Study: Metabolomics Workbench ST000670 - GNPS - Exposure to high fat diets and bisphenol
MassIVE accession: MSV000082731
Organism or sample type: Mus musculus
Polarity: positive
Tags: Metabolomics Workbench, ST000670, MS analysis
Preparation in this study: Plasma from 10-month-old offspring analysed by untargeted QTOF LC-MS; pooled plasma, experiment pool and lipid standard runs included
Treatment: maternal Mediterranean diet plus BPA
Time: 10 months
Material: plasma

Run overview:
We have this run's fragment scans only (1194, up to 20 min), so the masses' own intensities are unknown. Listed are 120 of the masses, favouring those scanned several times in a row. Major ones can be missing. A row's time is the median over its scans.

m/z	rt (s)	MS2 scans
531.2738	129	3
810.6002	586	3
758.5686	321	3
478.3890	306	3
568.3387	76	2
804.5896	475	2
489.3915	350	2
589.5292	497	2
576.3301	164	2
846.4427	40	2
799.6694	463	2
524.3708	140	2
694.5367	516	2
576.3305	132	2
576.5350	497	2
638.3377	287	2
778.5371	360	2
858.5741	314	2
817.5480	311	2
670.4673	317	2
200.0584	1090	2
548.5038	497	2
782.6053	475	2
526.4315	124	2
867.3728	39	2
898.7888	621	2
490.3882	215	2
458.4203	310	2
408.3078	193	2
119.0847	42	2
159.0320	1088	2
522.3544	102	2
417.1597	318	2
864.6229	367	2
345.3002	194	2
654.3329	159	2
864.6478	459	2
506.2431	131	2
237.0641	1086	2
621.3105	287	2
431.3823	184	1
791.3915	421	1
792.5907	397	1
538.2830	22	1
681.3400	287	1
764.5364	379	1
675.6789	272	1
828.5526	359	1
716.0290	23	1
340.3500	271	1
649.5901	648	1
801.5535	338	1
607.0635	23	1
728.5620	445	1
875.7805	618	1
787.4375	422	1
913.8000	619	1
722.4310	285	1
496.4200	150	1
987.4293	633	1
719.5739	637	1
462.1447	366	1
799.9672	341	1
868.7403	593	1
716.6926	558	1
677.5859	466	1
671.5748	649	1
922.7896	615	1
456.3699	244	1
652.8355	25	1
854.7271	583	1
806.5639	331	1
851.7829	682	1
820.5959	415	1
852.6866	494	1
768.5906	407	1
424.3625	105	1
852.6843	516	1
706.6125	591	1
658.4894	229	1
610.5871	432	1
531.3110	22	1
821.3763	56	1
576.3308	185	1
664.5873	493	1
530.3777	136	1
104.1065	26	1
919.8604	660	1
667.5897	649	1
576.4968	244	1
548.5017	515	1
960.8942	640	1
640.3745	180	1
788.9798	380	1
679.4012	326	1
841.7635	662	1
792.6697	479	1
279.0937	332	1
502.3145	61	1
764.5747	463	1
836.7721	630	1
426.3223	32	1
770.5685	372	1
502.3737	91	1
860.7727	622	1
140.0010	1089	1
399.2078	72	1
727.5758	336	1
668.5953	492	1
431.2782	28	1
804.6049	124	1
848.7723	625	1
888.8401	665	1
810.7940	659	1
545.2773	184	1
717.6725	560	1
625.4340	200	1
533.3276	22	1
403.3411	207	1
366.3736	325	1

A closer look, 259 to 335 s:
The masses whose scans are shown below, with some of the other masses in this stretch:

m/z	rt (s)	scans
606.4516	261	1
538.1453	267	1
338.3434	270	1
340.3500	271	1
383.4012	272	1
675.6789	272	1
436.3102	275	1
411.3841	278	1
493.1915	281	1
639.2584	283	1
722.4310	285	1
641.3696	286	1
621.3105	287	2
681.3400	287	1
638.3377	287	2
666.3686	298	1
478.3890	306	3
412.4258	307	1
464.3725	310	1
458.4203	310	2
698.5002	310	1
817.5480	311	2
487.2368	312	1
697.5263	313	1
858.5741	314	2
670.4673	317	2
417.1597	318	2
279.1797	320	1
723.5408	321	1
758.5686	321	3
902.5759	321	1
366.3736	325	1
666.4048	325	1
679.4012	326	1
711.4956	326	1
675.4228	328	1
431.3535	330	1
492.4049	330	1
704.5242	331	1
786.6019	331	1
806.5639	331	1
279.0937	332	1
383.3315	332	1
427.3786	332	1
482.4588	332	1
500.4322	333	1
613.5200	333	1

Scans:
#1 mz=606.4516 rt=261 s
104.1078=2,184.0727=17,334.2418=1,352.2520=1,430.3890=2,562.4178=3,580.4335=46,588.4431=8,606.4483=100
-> LPC 24:1, C32H64NO7P, [M+H]+; lysophosphatidylcholine by its class-specific fragments. Double-bond position and branching are not determined.
Peaks: 184.0727 C5H15NO4P+ | 580.4335 C30H63NO7P+ (loss of C2H2) | 606.4483 C32H65NO7P+ precursor

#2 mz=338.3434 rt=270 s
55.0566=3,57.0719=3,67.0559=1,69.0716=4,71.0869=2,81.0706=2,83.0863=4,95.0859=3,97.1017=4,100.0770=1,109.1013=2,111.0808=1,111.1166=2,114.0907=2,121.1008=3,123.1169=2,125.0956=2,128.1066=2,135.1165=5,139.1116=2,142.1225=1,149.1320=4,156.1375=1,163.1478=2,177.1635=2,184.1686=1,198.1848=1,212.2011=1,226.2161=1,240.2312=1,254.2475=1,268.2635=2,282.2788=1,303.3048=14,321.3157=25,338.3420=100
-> C22H43NO, seen as [M+H]+: FA 22:1 amide. Class: fatty acid amide.
Peaks: 81.0706 C6H9+ | 83.0863 C6H11+ | 95.0859 C7H11+ | 97.1017 C7H13+ | 109.1013 C8H13+ | 111.0808 C7H11O+ | 111.1166 C8H15+ | 114.0907 C6H12NO+ | 121.1008 C9H13+ | 123.1169 C9H15+ | 125.0956 C8H13O+ | 128.1066 C7H14NO+ | 135.1165 C10H15+ | 139.1116 C9H15O+ | 142.1225 C8H16NO+ | 149.1320 C11H17+ | 156.1375 C9H18NO+ | 163.1478 C12H19+ | 177.1635 C13H21+ | 184.1686 C11H22NO+ | 198.1848 C12H24NO+ | 212.2011 C13H26NO+ | 226.2161 C14H28NO+ | 240.2312 C15H30NO+ (loss of C7H14) | 254.2475 C16H32NO+ (loss of C6H12) | 303.3048 C22H39+ (loss of H2O + NH3) | 321.3157 C22H41O+ (loss of NH3) | 338.3420 C22H44NO+ precursor

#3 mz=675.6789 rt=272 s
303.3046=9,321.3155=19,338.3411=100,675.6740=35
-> Elutes with scan 2, and together they fit one molecule, C22H43NO, as [M+H]+ there and [2M+H]+ here. That would make the ion C44H87N2O2+.
Peaks: 303.3046 C22H39+ | 321.3155 C22H41O+ | 338.3411 C22H44NO+ | 675.6740 C44H87N2O2+ precursor

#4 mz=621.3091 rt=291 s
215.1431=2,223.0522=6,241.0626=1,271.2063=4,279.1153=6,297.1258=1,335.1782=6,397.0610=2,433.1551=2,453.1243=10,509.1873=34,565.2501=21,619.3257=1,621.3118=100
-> Likely formula C33H50O7P2 ([M+H]+, ion C33H51O7P2+). (p = 0.94). Likely class: Benzene and substituted derivatives.
Peaks: 215.1431 C15H19O+ | 223.0522 C11H12O3P+ | 271.2063 C19H27O+ | 397.0610 C17H19O7P2+ | 433.1551 C19H31O7P2+ | 453.1243 C21H27O7P2+ | 509.1873 C25H35O7P2+ | 565.2501 C29H43O7P2+ (loss of C4H8) | 621.3118 C33H51O7P2+ precursor

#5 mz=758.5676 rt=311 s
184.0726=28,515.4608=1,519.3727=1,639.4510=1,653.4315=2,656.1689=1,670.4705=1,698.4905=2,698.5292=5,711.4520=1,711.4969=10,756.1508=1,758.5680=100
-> [M+H]+ of PC 34:2, C42H80NO8P (rule-based lipid annotation).
Peaks: 184.0726 C5H15NO4P+ | 758.5680 C42H81NO8P+ precursor

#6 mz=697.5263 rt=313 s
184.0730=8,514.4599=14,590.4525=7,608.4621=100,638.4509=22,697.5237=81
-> Likely formula C37H75N2O6P ([M+Na]+, ion C37H75N2NaO6P+). (p = 0.98). Likely class: Sphingolipids.
Peaks: 638.4509 C34H66NNaO6P+ (loss of C3H9N) | 697.5237 C37H75N2NaO6P+ precursor

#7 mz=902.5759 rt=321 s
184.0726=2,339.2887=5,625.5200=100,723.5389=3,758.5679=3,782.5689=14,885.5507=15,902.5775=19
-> phosphatidylinositol; PI 38:5; C47H81O13P; [M+NH4]+.
Peaks: 339.2887 C21H39O3+ | 782.5689 C44H81NO8P+ | 885.5507 C47H82O13P+ (loss of NH3) | 902.5775 C47H85NO13P+ precursor

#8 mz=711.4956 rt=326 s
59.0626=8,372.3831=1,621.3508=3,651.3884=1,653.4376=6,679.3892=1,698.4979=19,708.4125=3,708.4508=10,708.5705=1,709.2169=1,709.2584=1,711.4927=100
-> Best ion formula, uncertain: C42H67N2O7+. This ion alone may not settle the call.

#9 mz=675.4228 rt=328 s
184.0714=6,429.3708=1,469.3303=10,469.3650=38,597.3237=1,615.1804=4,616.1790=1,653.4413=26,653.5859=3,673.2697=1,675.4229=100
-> Likely formula C40H60O7 ([M+Na]+, ion C40H60NaO7+). This ion alone may not settle the call. (p = 0.72)

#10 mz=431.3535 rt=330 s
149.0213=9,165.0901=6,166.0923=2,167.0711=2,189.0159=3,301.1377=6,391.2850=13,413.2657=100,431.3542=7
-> Best ion formula, uncertain: C28H47O3+. A better scan would help confirm this. Much of the strong signal is not assigned to this ion.

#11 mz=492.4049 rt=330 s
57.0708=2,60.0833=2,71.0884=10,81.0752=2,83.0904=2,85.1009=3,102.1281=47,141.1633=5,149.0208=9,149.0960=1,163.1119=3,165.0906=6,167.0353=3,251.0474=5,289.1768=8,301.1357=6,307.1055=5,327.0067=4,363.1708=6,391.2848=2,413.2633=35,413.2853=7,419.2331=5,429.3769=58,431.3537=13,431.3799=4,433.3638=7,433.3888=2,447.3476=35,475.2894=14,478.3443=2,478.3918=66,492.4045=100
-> Best ion formula, uncertain: C30H54NO4+. (p = 0.53).
Peaks: 85.1009 C6H13+ | 102.1281 C6H16N+ | 141.1633 C10H21+ | 163.1119 C11H15O+ | 165.0906 C10H13O2+ | 431.3537 C28H47O3+ (loss of C2H7NO) | 433.3638 C28H49O3+ (loss of C2H5NO) | 447.3476 C28H47O4+ (loss of C2H7N) | 478.3918 C29H52NO4+ (loss of CH2) | 492.4045 C30H54NO4+ precursor

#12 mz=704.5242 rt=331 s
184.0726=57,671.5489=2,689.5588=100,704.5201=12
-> Ion formula C38H75NO8P+; adduct and structure open. Much of the strong signal is not assigned to this ion.

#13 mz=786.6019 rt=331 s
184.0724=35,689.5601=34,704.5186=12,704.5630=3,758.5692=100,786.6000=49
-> Best ion formula, uncertain: C44H85NO8P+. (p = 0.86). Likely class: Glycerophospholipids.
Peaks: 184.0724 C5H15NO4P+ | 689.5601 C43H78O4P+ | 704.5186 C38H75NO8P+ (loss of C6H10) | 758.5692 C42H81NO8P+ (loss of C2H4) | 786.6000 C44H85NO8P+ precursor

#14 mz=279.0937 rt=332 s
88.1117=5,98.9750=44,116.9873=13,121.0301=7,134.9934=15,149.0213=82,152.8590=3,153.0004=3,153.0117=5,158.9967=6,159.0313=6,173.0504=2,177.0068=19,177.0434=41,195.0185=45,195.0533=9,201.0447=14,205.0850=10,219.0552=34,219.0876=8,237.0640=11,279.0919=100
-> Probably not a sample metabolite as such: calcium adduct ion, CaC10H23O4S+. (p = 0.68)

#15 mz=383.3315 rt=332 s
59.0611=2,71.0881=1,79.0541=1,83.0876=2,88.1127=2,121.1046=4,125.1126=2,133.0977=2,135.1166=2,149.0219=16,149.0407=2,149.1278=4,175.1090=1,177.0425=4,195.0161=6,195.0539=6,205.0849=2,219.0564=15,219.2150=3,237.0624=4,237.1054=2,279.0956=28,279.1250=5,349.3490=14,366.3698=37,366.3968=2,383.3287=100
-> By mass alone: 149.1278 C6H17N2O2+, 135.1166 C10H15+, 59.0611 C2H7N2+.

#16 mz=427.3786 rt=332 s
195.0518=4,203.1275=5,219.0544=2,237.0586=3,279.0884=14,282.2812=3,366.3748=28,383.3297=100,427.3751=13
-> Ion formula C26H51O4+; adduct and structure open. This ion alone may not settle the call. Much of the strong signal is not assigned to this ion.

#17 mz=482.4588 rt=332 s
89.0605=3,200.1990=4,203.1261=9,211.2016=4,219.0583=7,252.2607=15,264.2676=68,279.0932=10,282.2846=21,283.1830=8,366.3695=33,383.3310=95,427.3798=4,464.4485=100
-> Likely formula C30H59NO3 ([M+H]+, ion C30H60NO3+).

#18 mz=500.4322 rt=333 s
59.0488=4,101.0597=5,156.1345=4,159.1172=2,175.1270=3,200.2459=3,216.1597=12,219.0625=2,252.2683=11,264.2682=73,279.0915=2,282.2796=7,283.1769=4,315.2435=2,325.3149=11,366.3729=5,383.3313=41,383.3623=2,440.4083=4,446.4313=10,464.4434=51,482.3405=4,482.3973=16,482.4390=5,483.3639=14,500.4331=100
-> Best ion formula, uncertain: C29H58NO5+. (p = 0.57).
Peaks: 59.0488 C3H7O+ | 101.0597 C5H9O2+ | 216.1597 C11H22NO3+ | 252.2683 C17H34N+ | 264.2682 C18H34N+ | 282.2796 C18H36NO+ | 366.3729 C24H48NO+ | 383.3313 C27H43O+ | 440.4083 C27H54NO3+ (loss of C2H4O2) | 500.4331 C29H58NO5+ precursor

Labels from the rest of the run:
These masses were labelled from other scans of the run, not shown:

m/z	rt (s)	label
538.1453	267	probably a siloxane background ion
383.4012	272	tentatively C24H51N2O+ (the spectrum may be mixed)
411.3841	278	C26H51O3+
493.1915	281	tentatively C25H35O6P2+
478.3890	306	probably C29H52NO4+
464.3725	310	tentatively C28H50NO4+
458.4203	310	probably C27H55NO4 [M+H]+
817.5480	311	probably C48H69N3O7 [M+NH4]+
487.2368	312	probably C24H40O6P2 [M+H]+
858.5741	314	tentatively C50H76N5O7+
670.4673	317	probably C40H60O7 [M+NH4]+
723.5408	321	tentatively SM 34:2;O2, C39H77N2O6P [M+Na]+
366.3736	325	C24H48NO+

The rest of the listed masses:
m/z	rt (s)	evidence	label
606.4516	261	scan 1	LPC 24:1, C32H64NO7P [M+H]+
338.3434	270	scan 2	putatively FA 22:1 amide, C22H43NO [M+H]+, usually a lab contaminant
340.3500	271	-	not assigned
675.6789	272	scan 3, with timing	probably [2M+H]+ of the molecule that gives 338.3434 (putatively FA 22:1 amide), usually a lab contaminant
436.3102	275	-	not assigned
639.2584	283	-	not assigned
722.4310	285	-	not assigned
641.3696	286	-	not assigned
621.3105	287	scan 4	probably C33H50O7P2 [M+H]+
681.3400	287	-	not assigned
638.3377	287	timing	probably [M+NH4]+ of the molecule that gives 621.3105 (C33H50O7P2)
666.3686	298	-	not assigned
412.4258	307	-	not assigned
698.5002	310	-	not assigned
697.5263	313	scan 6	probably C37H75N2O6P [M+Na]+
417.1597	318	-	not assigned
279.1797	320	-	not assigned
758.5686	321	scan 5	PC 34:2, C42H80NO8P [M+H]+
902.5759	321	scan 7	PI 38:5, C47H81O13P [M+NH4]+
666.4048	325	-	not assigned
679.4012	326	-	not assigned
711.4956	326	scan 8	tentatively C42H67N2O7+
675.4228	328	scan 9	probably C40H60O7 [M+Na]+
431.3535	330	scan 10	tentatively C28H47O3+ (the spectrum may be mixed)
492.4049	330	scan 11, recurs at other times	tentatively C30H54NO4+ (perhaps background, or a peak's tail)
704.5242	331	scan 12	probably C38H75NO8P+ (the spectrum may be mixed)
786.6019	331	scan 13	tentatively C44H85NO8P+
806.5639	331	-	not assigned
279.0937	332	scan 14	probably a calcium adduct ion
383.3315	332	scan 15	not assigned
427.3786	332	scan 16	probably C26H51O4+ (the spectrum may be mixed)
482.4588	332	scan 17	probably C30H59NO3 [M+H]+
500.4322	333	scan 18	tentatively C29H58NO5+
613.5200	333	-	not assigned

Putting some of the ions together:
- At 270 s, 2 masses probably come from one molecule, putatively FA 22:1 amide (C22H43NO), usually a lab contaminant: 338.3434 [M+H]+ and 675.6789 [2M+H]+.
- At 287 s, 2 masses probably come from one molecule, C33H50O7P2: 621.3105 [M+H]+ and 638.3377 [M+NH4]+.